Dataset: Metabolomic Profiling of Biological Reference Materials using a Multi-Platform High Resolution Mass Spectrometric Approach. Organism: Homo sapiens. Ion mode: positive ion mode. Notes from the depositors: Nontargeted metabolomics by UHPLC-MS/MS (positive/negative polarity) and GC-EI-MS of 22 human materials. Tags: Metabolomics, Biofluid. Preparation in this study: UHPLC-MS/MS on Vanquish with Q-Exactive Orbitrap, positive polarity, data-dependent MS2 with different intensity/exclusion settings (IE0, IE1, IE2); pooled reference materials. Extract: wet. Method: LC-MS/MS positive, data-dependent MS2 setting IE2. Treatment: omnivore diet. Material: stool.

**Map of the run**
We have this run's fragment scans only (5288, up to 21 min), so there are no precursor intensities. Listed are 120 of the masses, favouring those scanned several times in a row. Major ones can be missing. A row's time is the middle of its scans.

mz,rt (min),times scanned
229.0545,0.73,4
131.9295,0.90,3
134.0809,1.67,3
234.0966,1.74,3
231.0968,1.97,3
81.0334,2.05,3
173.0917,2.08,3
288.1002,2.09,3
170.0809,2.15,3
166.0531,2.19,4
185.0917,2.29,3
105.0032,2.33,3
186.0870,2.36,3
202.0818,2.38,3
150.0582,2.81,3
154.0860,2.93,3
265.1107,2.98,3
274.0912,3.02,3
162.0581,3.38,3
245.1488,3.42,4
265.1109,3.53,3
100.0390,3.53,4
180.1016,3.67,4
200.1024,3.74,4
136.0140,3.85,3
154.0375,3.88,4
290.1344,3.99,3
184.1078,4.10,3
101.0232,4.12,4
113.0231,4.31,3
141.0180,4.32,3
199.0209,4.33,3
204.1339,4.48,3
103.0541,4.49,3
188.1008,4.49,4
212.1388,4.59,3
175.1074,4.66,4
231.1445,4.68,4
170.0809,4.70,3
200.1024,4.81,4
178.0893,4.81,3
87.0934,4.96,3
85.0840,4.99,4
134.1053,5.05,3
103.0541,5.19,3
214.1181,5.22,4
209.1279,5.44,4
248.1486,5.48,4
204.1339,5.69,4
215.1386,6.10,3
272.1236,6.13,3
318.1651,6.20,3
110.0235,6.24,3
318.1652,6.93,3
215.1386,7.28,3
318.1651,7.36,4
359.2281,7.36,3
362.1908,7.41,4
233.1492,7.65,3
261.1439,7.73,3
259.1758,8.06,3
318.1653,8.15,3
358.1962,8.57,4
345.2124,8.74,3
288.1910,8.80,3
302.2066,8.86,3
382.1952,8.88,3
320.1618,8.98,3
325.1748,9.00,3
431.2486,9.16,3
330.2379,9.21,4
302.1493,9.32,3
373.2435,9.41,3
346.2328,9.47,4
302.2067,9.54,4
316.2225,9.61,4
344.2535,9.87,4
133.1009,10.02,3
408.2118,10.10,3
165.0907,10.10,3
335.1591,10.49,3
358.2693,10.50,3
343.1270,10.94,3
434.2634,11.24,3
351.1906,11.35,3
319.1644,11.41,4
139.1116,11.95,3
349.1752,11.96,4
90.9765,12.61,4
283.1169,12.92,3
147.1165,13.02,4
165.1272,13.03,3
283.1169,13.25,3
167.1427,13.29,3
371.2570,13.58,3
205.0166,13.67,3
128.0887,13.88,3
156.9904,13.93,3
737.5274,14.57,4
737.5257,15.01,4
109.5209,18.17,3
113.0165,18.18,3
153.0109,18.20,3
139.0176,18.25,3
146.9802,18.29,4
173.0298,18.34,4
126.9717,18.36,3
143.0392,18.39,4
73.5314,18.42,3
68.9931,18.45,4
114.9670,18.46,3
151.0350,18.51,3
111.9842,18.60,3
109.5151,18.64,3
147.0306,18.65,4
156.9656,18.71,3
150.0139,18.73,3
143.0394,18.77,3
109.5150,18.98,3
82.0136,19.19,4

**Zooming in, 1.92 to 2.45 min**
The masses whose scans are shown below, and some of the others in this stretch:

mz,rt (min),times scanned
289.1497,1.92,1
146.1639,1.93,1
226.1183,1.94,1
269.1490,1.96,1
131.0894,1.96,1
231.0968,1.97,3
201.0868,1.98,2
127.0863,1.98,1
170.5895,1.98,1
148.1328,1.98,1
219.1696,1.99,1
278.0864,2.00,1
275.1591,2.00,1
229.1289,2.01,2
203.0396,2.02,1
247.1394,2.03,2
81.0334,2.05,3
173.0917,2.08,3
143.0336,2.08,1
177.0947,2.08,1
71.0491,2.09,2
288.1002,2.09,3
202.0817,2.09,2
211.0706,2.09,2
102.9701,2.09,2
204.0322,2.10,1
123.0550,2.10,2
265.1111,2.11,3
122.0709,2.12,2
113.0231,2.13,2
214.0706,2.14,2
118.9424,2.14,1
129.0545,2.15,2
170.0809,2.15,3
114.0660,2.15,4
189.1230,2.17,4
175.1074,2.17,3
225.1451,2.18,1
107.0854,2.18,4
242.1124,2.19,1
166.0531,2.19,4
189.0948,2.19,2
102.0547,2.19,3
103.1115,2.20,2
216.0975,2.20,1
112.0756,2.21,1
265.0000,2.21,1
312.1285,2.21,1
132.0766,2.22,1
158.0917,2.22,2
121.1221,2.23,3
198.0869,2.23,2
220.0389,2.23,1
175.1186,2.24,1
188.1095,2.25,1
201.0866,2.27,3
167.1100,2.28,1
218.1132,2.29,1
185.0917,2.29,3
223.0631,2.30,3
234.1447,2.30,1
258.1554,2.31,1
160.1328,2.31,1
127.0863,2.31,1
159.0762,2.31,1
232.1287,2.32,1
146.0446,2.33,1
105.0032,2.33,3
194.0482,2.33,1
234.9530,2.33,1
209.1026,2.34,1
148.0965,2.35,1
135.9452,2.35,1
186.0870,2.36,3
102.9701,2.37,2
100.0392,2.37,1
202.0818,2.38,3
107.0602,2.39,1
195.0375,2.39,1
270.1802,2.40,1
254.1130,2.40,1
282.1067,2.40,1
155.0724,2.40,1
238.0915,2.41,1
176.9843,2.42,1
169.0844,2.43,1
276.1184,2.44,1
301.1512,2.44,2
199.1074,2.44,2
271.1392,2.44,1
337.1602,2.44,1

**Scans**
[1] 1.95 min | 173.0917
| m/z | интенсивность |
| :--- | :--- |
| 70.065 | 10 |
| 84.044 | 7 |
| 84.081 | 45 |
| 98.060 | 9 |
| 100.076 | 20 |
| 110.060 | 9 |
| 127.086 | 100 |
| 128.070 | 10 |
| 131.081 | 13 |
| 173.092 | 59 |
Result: Ion formula C7H13N2O3+; adduct and structure open.
Peak formulas, by exact mass: 70.065 C4H8N+; 84.044 C4H6NO+ (C3H7NO2 lost); 84.081 C5H10N+ (C2H3NO3 lost); 98.060 C5H8NO+ (C2H5NO2 lost); 100.076 C5H10NO+ (C2H3NO2 lost); 110.060 C6H8NO+ (CH5NO2 lost); 127.086 C6H11N2O+ (CH2O2 lost); 128.070 C6H10NO2+ (CH3NO lost); 131.081 C5H11N2O2+ (C2H2O lost); 173.092 C7H13N2O3+ (precursor)

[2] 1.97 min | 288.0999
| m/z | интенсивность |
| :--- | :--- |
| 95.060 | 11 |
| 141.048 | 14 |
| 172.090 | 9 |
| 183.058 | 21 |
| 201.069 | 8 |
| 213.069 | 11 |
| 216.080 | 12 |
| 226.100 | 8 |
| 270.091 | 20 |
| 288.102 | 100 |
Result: Losses from the precursor: C2H5NO2 to 213.069. Formula candidates: C11H18N3O4S+ 0.56. The first would be C11H17N3O4S as [M+H]+. Assuming C11H18N3O4S+: assigned ions: 270.091 C11H16N3O3S+, 226.100 C10H16N3OS+, 216.080 C8H14N3O2S+, 213.069 C9H13N2O2S+, 201.069 C8H13N2O2S+, 183.058 C8H11N2OS+, 172.090 C7H14N3S+, 141.048 C6H9N2S+, 95.060 C5H7N2+.

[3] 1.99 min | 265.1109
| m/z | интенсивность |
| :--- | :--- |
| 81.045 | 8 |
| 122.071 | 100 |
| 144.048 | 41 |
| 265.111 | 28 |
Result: Ion formula probably C12H17N4OS+.
Peak formulas, by exact mass: 81.045 C4H5N2+; 122.071 C6H8N3+; 144.048 C6H10NOS+; 265.111 C12H17N4OS+ (precursor)

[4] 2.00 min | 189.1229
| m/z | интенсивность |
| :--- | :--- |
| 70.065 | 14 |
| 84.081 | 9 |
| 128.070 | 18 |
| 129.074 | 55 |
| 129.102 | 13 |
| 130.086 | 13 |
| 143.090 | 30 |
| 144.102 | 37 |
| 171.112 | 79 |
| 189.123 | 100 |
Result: C8H17N2O3+; most likely C8H16N2O3 as [M+H]+. No structure assigned. Class: Carboxylic acids and derivatives.
Peak formulas, by exact mass: 70.065 C4H8N+; 84.081 C5H10N+; 128.070 C6H10NO2+ (C2H7NO lost); 129.102 C6H13N2O+ (C2H4O2 lost); 130.086 C6H12NO2+ (C2H5NO lost); 144.102 C7H14NO2+ (CH3NO lost); 171.112 C8H15N2O2+ (H2O lost); 189.123 C8H17N2O3+ (precursor)

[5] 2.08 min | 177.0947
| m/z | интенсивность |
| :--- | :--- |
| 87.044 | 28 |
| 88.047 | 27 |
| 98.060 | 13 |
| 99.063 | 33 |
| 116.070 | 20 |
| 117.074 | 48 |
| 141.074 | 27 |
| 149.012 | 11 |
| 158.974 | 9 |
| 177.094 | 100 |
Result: Ion formula C7H14NO4+; adduct and structure open. The selected precursor is its M+1 isotope peak.

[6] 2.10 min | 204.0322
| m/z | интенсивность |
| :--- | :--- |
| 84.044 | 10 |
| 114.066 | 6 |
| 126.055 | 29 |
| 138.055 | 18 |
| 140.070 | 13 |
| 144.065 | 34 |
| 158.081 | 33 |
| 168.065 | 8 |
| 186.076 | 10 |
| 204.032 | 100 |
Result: Ion formula probably C7H10NO4S+.
Peak formulas, by exact mass: 84.044 C4H6NO+; 126.055 C6H8NO2+ (CH2O2S lost); 138.055 C7H8NO2+ (H2O2S lost); 140.070 C7H10NO2+ (O2S lost); 144.065 C6H10NO3+ (COS lost); 204.032 C7H10NO4S+ (precursor)

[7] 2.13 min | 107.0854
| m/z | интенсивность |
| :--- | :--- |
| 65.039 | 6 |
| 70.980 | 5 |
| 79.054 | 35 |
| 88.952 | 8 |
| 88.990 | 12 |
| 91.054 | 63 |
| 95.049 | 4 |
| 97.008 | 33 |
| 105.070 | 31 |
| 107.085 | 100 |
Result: Ion formula C8H11+; adduct and structure open.
Peak formulas, by exact mass: 65.039 C5H5+ (C3H6 lost); 79.054 C6H7+ (C2H4 lost); 91.054 C7H7+ (CH4 lost); 107.085 C8H11+ (precursor)
Ranked candidates for C8H12O [M+H-H2O]+: 2,5-dimethylcyclohexa-2,4-dien-1-ol, CC1=CC=C(C)C(O)C1, p=0.07; 1,5-dimethylcyclohexa-2,4-dien-1-ol, CC1=CC=CC(C)(O)C1, p=0.06; 1,4-dimethylcyclohexa-2,4-dien-1-ol, CC1=CCC(C)(O)C=C1, p=0.05; not listed, p=0.82

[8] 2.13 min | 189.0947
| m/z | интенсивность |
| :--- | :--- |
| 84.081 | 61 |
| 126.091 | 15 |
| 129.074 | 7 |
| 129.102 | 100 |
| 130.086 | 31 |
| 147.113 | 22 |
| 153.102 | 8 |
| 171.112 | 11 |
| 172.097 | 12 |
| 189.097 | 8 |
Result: Ion formula probably C8H14NO4+. The selected precursor is its M+1 isotope peak.

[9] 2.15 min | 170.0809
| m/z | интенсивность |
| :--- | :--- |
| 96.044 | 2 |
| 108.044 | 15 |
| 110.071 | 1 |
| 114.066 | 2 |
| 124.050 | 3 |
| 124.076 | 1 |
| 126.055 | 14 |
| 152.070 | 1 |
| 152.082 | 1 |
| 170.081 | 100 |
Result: Ion formula C8H12NO3+; adduct and structure open.
Peak formulas, by exact mass: 96.044 C5H6NO+ (C3H6O2 lost); 108.044 C6H6NO+ (C2H6O2 lost); 124.076 C7H10NO+ (CH2O2 lost); 126.055 C6H8NO2+ (C2H4O lost); 152.070 C8H10NO2+ (H2O lost); 170.081 C8H12NO3+ (precursor)

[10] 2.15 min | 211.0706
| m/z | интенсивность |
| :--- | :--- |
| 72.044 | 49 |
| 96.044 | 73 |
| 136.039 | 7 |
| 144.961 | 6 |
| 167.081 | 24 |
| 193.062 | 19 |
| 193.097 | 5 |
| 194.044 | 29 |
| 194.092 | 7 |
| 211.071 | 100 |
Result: Ion formula C9H11N2O4+; adduct and structure open.
Peak formulas, by exact mass: 72.044 C3H6NO+; 96.044 C5H6NO+; 136.039 C7H6NO2+ (C2H5NO2 lost); 167.081 C8H11N2O2+ (CO2 lost); 194.044 C9H8NO4+ (NH3 lost); 211.071 C9H11N2O4+ (precursor)

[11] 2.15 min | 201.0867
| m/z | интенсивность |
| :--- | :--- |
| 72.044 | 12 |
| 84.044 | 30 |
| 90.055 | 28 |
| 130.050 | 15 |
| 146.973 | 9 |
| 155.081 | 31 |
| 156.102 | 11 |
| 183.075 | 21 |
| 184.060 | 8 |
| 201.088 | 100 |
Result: Ion formula C8H13N2O4+; adduct and structure open. Class: Carboxylic acids and derivatives.
Peak formulas, by exact mass: 72.044 C3H6NO+; 84.044 C4H6NO+; 90.055 C3H8NO2+; 130.050 C5H8NO3+ (C3H5NO lost); 155.081 C7H11N2O2+ (CH2O2 lost); 183.075 C8H11N2O3+ (H2O lost); 184.060 C8H10NO4+ (NH3 lost); 201.088 C8H13N2O4+ (precursor)

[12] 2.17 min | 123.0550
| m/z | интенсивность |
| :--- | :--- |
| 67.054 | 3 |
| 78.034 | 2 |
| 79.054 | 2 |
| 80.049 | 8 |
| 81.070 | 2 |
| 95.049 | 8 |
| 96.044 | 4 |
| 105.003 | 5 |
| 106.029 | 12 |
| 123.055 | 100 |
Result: C6H7N2O+; most likely C6H6N2O as [M+H]+. No structure assigned.
Peak formulas, by exact mass: 67.054 C5H7+ (CN2O lost); 78.034 C5H4N+ (CH3NO lost); 80.049 C5H6N+ (HNCO lost); 96.044 C5H6NO+ (HCN lost); 106.029 C6H4NO+ (NH3 lost); 123.055 C6H7N2O+ (precursor)
Ranked candidates for C6H6N2O [M+H]+: Nicotinamide, NC(=O)c1cccnc1, p=0.41; 2-amino-4-iminocyclohexa-2,5-dien-1-one, N=C1C=CC(=O)C(N)=C1, p=0.09; 3-amino-4-iminocyclohexa-2,5-dien-1-one, N=C1C=CC(=O)C=C1N, p=0.07; Isonicotinamide, NC(=O)c1ccncc1, p=0.06; not listed, p=0.37

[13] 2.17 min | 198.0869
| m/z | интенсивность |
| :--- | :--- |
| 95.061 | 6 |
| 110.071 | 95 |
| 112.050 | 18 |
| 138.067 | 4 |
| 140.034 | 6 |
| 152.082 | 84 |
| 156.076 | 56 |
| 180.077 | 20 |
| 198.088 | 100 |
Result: N-Acetylhistidine, C8H11N3O3, [M+H]+, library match (level 2). SMILES CC(=O)NC(Cc1cnc[nH]1)C(=O)O.
Peak formulas, by exact mass: 95.061 C5H7N2+; 110.071 C5H8N3+ histidine immonium; 152.082 C7H10N3O+ (CH2O2 lost); 156.076 C6H10N3O2+ (C2H2O lost); 180.077 C8H10N3O2+ (H2O lost); 198.088 C8H12N3O3+ (precursor)

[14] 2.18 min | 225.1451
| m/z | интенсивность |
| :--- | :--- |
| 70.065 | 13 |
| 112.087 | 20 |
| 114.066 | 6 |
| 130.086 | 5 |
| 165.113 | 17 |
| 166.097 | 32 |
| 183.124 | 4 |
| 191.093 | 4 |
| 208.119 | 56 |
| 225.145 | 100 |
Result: C9H17N6O+; most likely C9H16N6O as [M+H]+. No structure assigned.
Peak formulas, by exact mass: 70.065 C4H8N+; 112.087 C5H10N3+; 114.066 C4H8N3O+; 165.113 C8H13N4+ (CH4N2O lost); 166.097 C8H12N3O+ (CH5N3 lost); 183.124 C8H15N4O+ (CH2N2 lost); 208.119 C9H14N5O+ (NH3 lost); 225.145 C9H17N6O+ (precursor)
Ranked candidates for C9H16N6O [M+H]+: 12,12-Dideoxydecarbamoylsaxitoxin, N=C1NC2C(CO)NC(=N)N3CCCC23N1, p=0.10; CC1NC(=N)N2CCC(O)C23NC(=N)NC13, p=0.07; CN1C(=N)NC(=O)C1=CCCCNC(=N)N (in silico), p=0.05; not listed, p=0.78

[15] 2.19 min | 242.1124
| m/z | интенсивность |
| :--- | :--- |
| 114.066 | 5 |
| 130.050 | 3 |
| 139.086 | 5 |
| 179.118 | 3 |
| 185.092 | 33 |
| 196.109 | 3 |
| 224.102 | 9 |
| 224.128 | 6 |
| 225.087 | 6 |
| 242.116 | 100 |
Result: Losses from the precursor: NH3 to 225.087, H2O to 224.102. Formula candidates: C10H16N3O4+ 0.90. The first would be C10H15N3O4 as [M+H]+. Assuming C10H16N3O4+: fragment formulas: 225.087 C10H13N2O4+, 224.102 C10H14N3O3+, 196.109 C9H14N3O2+, 185.092 C8H13N2O3+, 139.086 C7H11N2O+, 130.050 C5H8NO3+, 114.066 C4H8N3O+.

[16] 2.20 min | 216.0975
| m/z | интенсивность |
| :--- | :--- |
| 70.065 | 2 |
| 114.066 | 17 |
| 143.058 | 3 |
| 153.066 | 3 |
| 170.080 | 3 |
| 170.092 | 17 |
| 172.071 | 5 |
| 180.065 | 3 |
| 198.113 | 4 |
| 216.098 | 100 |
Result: C8H14N3O4+; most likely C8H13N3O4 as [M+H]+. No structure assigned. Class: Carboxylic acids and derivatives.
Peak formulas, by exact mass: 70.065 C4H8N+; 114.066 C4H8N3O+; 153.066 C7H9N2O2+ (CH5NO2 lost); 170.092 C7H12N3O2+ (CH2O2 lost); 172.071 C6H10N3O3+ (C2H4O lost); 216.098 C8H14N3O4+ (precursor)

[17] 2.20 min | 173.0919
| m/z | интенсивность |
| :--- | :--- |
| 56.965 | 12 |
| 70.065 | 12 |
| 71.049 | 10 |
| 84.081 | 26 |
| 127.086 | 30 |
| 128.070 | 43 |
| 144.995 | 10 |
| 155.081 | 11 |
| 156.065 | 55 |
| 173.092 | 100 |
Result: Ion formula C7H13N2O3+; adduct and structure open.
Peak formulas, by exact mass: 70.065 C4H8N+; 71.049 C4H7O+; 84.081 C5H10N+ (C2H3NO3 lost); 127.086 C6H11N2O+ (CH2O2 lost); 128.070 C6H10NO2+ (CH3NO lost); 155.081 C7H11N2O2+ (H2O lost); 156.065 C7H10NO3+ (NH3 lost); 173.092 C7H13N2O3+ (precursor)

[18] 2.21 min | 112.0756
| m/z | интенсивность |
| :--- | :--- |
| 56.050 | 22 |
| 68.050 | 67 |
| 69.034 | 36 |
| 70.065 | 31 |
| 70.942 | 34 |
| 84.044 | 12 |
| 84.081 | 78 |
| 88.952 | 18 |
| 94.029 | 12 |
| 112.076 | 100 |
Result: Ion formula C6H10NO+; adduct and structure open. May be an in-source fragment.
Peak formulas, by exact mass: 56.050 C3H6N+ (C3H4O lost); 68.050 C4H6N+ (C2H4O lost); 69.034 C4H5O+ (C2H5N lost); 70.065 C4H8N+ (C2H2O lost); 84.044 C4H6NO+ (C2H4 lost); 84.081 C5H10N+ (CO lost); 112.076 C6H10NO+ (precursor)

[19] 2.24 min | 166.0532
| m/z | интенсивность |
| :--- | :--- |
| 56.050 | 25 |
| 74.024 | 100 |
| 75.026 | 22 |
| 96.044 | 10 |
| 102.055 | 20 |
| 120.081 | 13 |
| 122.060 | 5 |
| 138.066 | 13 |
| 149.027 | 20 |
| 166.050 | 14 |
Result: Methionine sulfoxide, C5H11NO3S, [M+H]+, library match (level 2). SMILES C[S+]([O-])CCC(N)C(=O)O.
Peak formulas, by exact mass: 56.050 C3H6N+; 74.024 C2H4NO2+ (C3H8OS lost); 102.055 C4H8NO2+ (*CCC(N)C(=O)O); 149.027 C5H9O3S+ (NH3 lost)

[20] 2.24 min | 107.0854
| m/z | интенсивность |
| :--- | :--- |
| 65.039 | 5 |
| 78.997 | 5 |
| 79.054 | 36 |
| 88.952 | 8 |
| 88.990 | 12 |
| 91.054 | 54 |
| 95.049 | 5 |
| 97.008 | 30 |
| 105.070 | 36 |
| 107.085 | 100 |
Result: Ion formula C8H11+; adduct and structure open. This scan alone may not settle the call.
Peak formulas, by exact mass: 65.039 C5H5+ (C3H6 lost); 79.054 C6H7+ (C2H4 lost); 91.054 C7H7+ (CH4 lost); 107.085 C8H11+ (precursor)

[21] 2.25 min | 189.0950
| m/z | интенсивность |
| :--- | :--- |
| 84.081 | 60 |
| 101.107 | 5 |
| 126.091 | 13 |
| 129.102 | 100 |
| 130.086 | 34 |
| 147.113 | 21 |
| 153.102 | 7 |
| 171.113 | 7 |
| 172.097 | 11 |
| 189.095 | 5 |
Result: No confident match or formula.

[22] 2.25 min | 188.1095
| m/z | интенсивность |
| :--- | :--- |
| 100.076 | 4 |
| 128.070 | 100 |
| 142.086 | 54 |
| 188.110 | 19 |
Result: No confident match or formula.

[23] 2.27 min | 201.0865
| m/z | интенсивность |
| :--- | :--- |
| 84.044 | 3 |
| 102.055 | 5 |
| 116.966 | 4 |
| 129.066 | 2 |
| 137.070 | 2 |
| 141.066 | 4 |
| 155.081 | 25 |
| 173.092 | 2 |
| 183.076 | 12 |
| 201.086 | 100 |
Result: Ion formula C8H13N2O4+; adduct and structure open. Class: Carboxylic acids and derivatives.
Peak formulas, by exact mass: 84.044 C4H6NO+; 102.055 C4H8NO2+ (C4H5NO2 lost); 129.066 C5H9N2O2+ (C3H4O2 lost); 137.070 C7H9N2O+ (CH2O2 + H2O lost); 141.066 C6H9N2O2+ (C2H4O2 lost); 155.081 C7H11N2O2+ (CH2O2 lost); 173.092 C7H13N2O3+ (CO lost); 183.076 C8H11N2O3+ (H2O lost); 201.086 C8H13N2O4+ (precursor)

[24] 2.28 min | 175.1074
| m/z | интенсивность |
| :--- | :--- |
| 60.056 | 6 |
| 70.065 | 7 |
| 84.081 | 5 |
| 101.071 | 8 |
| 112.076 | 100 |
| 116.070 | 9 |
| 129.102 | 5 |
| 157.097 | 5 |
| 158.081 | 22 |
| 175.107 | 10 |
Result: C7H15N2O3+; most likely C7H14N2O3 as [M+H]+. No structure assigned.
Peak formulas, by exact mass: 70.065 C4H8N+; 84.081 C5H10N+ (C2H5NO3 lost); 101.071 C4H9N2O+ (C3H6O2 lost); 112.076 C6H10NO+ (CH5NO2 lost); 116.070 C5H10NO2+ (C2H5NO lost); 129.102 C6H13N2O+ (CH2O2 lost); 157.097 C7H13N2O2+ (H2O lost); 158.081 C7H12NO3+ (NH3 lost); 175.107 C7H15N2O3+ (precursor)
Ranked candidates for C7H14N2O3 [M+H]+: N-Alpha-Acetyl-Ornithine, CC(=O)NC(CCCN)C(=O)O, p=0.20; 4-amino-2-(propanoylamino)butanoic acid, CCC(=O)NC(CCN)C(=O)O, p=0.15; not listed, p=0.65

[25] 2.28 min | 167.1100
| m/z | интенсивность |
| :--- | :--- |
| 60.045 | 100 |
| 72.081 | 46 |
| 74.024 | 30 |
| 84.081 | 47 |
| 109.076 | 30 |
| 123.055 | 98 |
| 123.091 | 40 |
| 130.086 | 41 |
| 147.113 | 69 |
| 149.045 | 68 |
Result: Unassigned.

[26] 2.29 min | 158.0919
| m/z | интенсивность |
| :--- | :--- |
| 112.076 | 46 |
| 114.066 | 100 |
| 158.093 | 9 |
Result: Ion formula probably C6H12N3O2+.
Peak formulas, by exact mass: 114.066 C4H8N3O+ (C2H4O lost); 158.093 C6H12N3O2+ (precursor)

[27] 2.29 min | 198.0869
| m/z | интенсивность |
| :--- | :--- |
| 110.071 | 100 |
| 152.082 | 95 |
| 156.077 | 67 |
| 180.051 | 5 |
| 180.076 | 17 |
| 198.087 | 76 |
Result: Neutral formula C8H11N3O3 ([M+H]+); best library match N-Acetylhistidine, SMILES [nH]1cncc1CC(NC(C)=O)C(=O)O.
Peak formulas, by exact mass: 110.071 C5H8N3+ histidine immonium; 152.082 C7H10N3O+ (CH2O2 lost); 156.077 C6H10N3O2+ (C2H2O lost); 180.076 C8H10N3O2+ (H2O lost); 198.087 C8H12N3O3+ (precursor)

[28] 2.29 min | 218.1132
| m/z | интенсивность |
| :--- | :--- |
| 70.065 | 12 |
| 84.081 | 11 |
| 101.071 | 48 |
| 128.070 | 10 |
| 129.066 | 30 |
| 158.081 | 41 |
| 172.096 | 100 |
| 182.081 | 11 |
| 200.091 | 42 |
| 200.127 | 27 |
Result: C8H16N3O4+; most likely C8H15N3O4 as [M+H]+. No structure assigned.

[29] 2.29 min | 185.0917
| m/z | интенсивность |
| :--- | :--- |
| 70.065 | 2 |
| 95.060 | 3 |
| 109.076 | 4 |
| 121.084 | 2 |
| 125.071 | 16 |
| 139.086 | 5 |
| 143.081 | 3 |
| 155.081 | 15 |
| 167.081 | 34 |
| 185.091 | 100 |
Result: Ion formula C8H13N2O3+; adduct and structure open. This scan alone may not settle the call.
Peak formulas, by exact mass: 70.065 C4H8N+; 95.060 C5H7N2+ (C3H6O3 lost); 109.076 C6H9N2+ (C2H4O3 lost); 125.071 C6H9N2O+ (C2H4O2 lost); 139.086 C7H11N2O+ (CH2O2 lost); 143.081 C6H11N2O2+ (C2H2O lost); 155.081 C7H11N2O2+ (CH2O lost); 167.081 C8H11N2O2+ (H2O lost); 185.091 C8H13N2O3+ (precursor)

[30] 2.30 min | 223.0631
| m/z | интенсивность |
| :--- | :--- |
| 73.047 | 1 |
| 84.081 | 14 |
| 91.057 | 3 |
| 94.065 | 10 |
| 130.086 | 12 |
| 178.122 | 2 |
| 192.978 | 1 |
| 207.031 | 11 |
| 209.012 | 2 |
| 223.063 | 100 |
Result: Reads as metal adduct ion.

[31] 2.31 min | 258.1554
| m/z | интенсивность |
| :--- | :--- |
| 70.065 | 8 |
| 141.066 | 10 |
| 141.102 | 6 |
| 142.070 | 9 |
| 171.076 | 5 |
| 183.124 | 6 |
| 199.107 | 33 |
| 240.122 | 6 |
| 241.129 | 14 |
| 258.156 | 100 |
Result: C10H20N5O3+; most likely C10H19N5O3 as [M+H]+. No structure assigned. This scan alone may not settle the call.
Peak formulas, by exact mass: 70.065 C4H8N+; 141.066 C6H9N2O2+; 141.102 C7H13N2O+; 171.076 C7H11N2O3+ (C3H9N3 lost); 183.124 C8H15N4O+ (C2H5NO2 lost); 199.107 C9H15N2O3+ (CH5N3 lost); 240.122 C10H16N4O3+•; 241.129 C10H17N4O3+ (NH3 lost); 258.156 C10H20N5O3+ (precursor)
Ranked candidates for C10H19N5O3 [M+H]+: CC(O)C1NC(=O)C(CCCNC(=N)N)NC1=O (in silico), p=0.10; not listed, p=0.90

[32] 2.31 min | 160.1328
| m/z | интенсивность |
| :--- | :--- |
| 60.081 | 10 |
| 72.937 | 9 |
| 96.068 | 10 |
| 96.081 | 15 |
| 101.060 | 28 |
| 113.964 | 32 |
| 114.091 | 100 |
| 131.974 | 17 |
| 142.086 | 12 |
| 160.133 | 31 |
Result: Ion formula C8H18NO2+; adduct and structure open.
Peak formulas, by exact mass: 60.081 C3H10N+; 96.081 C6H10N+; 101.060 C5H9O2+ (C3H9N lost); 114.091 C6H12NO+ (C2H6O lost); 160.133 C8H18NO2+ (precursor)

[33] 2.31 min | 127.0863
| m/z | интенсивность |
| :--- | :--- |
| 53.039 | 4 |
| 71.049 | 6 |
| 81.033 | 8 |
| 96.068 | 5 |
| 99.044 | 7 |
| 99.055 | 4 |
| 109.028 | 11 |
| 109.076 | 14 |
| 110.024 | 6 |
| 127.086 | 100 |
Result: C6H11N2O+; most likely C6H10N2O as [M+H]+. No structure assigned.
Peak formulas, by exact mass: 53.039 C4H5+ (C2H6N2O lost); 71.049 C4H7O+ (C2H4N2 lost); 81.033 C5H5O+ (CH6N2 lost); 99.055 C4H7N2O+ (C2H4 lost); 109.076 C6H9N2+ (H2O lost); 127.086 C6H11N2O+ (precursor)

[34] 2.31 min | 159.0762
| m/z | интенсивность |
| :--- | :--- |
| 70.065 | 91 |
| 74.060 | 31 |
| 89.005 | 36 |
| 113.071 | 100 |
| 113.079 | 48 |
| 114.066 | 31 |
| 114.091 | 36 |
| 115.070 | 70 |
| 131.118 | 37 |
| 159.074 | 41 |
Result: Ion formula C6H11N2O3+; adduct and structure open.

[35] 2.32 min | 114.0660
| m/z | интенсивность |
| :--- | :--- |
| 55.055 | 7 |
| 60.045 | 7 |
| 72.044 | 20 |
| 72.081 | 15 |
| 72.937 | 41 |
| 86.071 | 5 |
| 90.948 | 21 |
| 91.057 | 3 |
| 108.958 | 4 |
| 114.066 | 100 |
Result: Ion formula C4H8N3O+; adduct and structure open. This scan alone may not settle the call.

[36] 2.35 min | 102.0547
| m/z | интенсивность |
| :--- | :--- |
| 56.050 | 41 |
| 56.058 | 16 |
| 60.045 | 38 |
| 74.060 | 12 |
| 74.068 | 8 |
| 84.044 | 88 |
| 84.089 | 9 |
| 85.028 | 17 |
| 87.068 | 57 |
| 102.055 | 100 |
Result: Ion formula C4H8NO2+; adduct and structure open. May be an in-source fragment.
Peak formulas, by exact mass: 56.050 C3H6N+ (CH2O2 lost); 60.045 C2H6NO+ (C2H2O lost); 74.060 C3H8NO+ (CO lost); 84.044 C4H6NO+ (H2O lost); 85.028 C4H5O2+ (NH3 lost); 102.055 C4H8NO2+ (precursor)

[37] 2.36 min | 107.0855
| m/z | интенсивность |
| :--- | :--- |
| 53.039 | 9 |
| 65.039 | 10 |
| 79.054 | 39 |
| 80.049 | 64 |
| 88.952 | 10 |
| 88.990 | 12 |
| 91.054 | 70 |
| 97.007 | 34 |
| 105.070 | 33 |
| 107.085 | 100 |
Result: Ion formula C8H11+; adduct and structure open.

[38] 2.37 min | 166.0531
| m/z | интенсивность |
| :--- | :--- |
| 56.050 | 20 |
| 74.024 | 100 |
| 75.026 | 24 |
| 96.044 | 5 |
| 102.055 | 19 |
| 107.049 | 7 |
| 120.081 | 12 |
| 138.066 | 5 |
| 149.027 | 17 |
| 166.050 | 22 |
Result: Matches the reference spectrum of Methionine sulfoxide. Formula C5H11NO3S, ion [M+H]+, structure C[S+]([O-])CCC(N)C(=O)O. Compound class: Carboxylic acids and derivatives.
Peak formulas, by exact mass: 56.050 C3H6N+; 74.024 C2H4NO2+ (C3H8OS lost); 102.055 C4H8NO2+ (*CCC(N)C(=O)O); 149.027 C5H9O3S+ (NH3 lost)

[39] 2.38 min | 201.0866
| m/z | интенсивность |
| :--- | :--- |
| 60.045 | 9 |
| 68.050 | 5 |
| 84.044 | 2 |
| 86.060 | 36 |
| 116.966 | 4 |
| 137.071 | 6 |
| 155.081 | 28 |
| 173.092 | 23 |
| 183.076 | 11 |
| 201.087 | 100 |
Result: C8H13N2O4+; most likely C8H12N2O4 as [M+H]+. No structure assigned. Class: Carboxylic acids and derivatives.
Peak formulas, by exact mass: 60.045 C2H6NO+; 68.050 C4H6N+; 84.044 C4H6NO+; 86.060 C4H8NO+; 137.071 C7H9N2O+ (CH2O2 + H2O lost); 155.081 C7H11N2O2+ (CH2O2 lost); 173.092 C7H13N2O3+ (CO lost); 183.076 C8H11N2O3+ (H2O lost); 201.087 C8H13N2O4+ (precursor)
Ranked candidates: O=C1C(CO)N=C(O)C2CC(O)CN12 as [M+H]+, p=0.27; 1-acetyl-3-(hydroxymethyl)-6-methylpiperazine-2,5-dione, CC(=O)N1C(=O)C(CO)NC(=O)C1C as [M+H]+, p=0.04; Serinyl-Hydroxyproline, NC(CO)C(=O)N1CC(O)CC1C(=O)O as [M+H-H2O]+, p=0.04; Hydroxyprolyl-Serine, O=C(O)C(CO)NC(=O)C1CC(O)CN1 as [M+H-H2O]+, p=0.03; not listed, p=0.62

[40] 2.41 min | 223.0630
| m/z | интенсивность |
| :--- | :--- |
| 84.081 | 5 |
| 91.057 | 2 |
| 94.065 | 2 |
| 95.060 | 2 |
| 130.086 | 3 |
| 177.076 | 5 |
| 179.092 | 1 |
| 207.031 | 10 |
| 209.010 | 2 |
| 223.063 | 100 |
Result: Reads as metal adduct ion.

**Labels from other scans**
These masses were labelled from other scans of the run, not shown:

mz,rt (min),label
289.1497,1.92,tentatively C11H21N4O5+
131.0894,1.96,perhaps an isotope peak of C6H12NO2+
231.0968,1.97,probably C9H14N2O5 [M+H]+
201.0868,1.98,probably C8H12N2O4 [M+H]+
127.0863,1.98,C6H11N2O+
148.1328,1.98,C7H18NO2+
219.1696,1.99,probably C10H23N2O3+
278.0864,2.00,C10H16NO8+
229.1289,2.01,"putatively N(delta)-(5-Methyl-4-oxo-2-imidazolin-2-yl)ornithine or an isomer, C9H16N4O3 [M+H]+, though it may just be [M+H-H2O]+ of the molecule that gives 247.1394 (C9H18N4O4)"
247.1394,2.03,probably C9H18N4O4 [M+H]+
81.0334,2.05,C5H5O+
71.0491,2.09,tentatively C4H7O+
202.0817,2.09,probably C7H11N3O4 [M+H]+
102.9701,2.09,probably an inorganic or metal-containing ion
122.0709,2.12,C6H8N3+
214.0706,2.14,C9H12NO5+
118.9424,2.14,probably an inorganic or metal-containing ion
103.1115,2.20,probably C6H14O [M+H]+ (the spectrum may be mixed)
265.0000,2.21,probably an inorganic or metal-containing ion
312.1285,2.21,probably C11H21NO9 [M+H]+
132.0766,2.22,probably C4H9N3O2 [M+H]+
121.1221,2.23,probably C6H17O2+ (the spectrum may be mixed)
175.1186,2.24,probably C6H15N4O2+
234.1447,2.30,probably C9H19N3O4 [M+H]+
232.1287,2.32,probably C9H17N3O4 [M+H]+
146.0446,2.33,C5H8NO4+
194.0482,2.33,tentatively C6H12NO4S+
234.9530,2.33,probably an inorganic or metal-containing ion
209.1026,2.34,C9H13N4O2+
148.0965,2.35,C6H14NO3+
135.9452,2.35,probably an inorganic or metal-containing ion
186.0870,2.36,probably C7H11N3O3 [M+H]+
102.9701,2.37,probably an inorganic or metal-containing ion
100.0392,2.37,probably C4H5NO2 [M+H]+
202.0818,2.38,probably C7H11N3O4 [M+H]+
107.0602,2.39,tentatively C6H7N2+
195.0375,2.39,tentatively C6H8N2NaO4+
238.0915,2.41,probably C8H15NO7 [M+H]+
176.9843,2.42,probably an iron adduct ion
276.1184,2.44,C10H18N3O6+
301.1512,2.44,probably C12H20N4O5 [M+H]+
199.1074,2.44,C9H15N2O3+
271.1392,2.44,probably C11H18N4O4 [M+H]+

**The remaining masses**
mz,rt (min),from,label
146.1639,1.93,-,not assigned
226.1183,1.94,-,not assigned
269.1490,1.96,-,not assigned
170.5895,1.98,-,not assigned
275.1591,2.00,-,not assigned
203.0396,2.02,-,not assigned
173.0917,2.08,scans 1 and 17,C7H13N2O3+
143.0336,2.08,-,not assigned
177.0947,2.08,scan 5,perhaps an isotope peak of C7H14NO4+
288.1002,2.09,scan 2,not assigned
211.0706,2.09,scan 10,C9H11N2O4+
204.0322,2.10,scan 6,tentatively C7H10NO4S+
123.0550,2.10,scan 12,probably C6H6N2O [M+H]+
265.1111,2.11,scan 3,tentatively C12H17N4OS+
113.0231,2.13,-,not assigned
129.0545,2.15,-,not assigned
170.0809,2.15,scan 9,C8H12NO3+
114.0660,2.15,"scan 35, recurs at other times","probably C4H8N3O+ (perhaps background, or a peak's tail)"
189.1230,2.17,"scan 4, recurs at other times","probably C8H16N2O3 [M+H]+ (perhaps background, or a peak's tail)"
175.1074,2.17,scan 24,probably C7H14N2O3 [M+H]+
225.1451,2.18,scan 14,probably C9H16N6O [M+H]+
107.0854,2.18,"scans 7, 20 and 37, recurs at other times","C8H11+ (perhaps background, or a peak's tail)"
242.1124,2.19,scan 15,not assigned
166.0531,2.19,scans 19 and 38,"putatively Methionine sulfoxide, C5H11NO3S [M+H]+"
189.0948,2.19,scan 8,perhaps an isotope peak of C8H14NO4+
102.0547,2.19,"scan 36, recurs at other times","C4H8NO2+ (perhaps background, or a peak's tail)"
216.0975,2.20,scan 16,probably C8H13N3O4 [M+H]+
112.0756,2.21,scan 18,C6H10NO+
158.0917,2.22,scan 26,tentatively C6H12N3O2+
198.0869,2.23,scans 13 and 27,"putatively N-Acetylhistidine, C8H11N3O3 [M+H]+"
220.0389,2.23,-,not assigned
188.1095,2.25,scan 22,not assigned
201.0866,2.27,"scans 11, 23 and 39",probably C8H12N2O4 [M+H]+
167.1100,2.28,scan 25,not assigned
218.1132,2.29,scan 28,probably C8H15N3O4 [M+H]+
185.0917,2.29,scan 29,probably C8H13N2O3+
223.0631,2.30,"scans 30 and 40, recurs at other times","probably a metal adduct ion (perhaps background, or a peak's tail)"
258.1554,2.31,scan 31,probably C10H19N5O3 [M+H]+
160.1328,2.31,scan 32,C8H18NO2+
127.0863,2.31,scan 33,probably C6H10N2O [M+H]+
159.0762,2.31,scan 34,probably C6H11N2O3+
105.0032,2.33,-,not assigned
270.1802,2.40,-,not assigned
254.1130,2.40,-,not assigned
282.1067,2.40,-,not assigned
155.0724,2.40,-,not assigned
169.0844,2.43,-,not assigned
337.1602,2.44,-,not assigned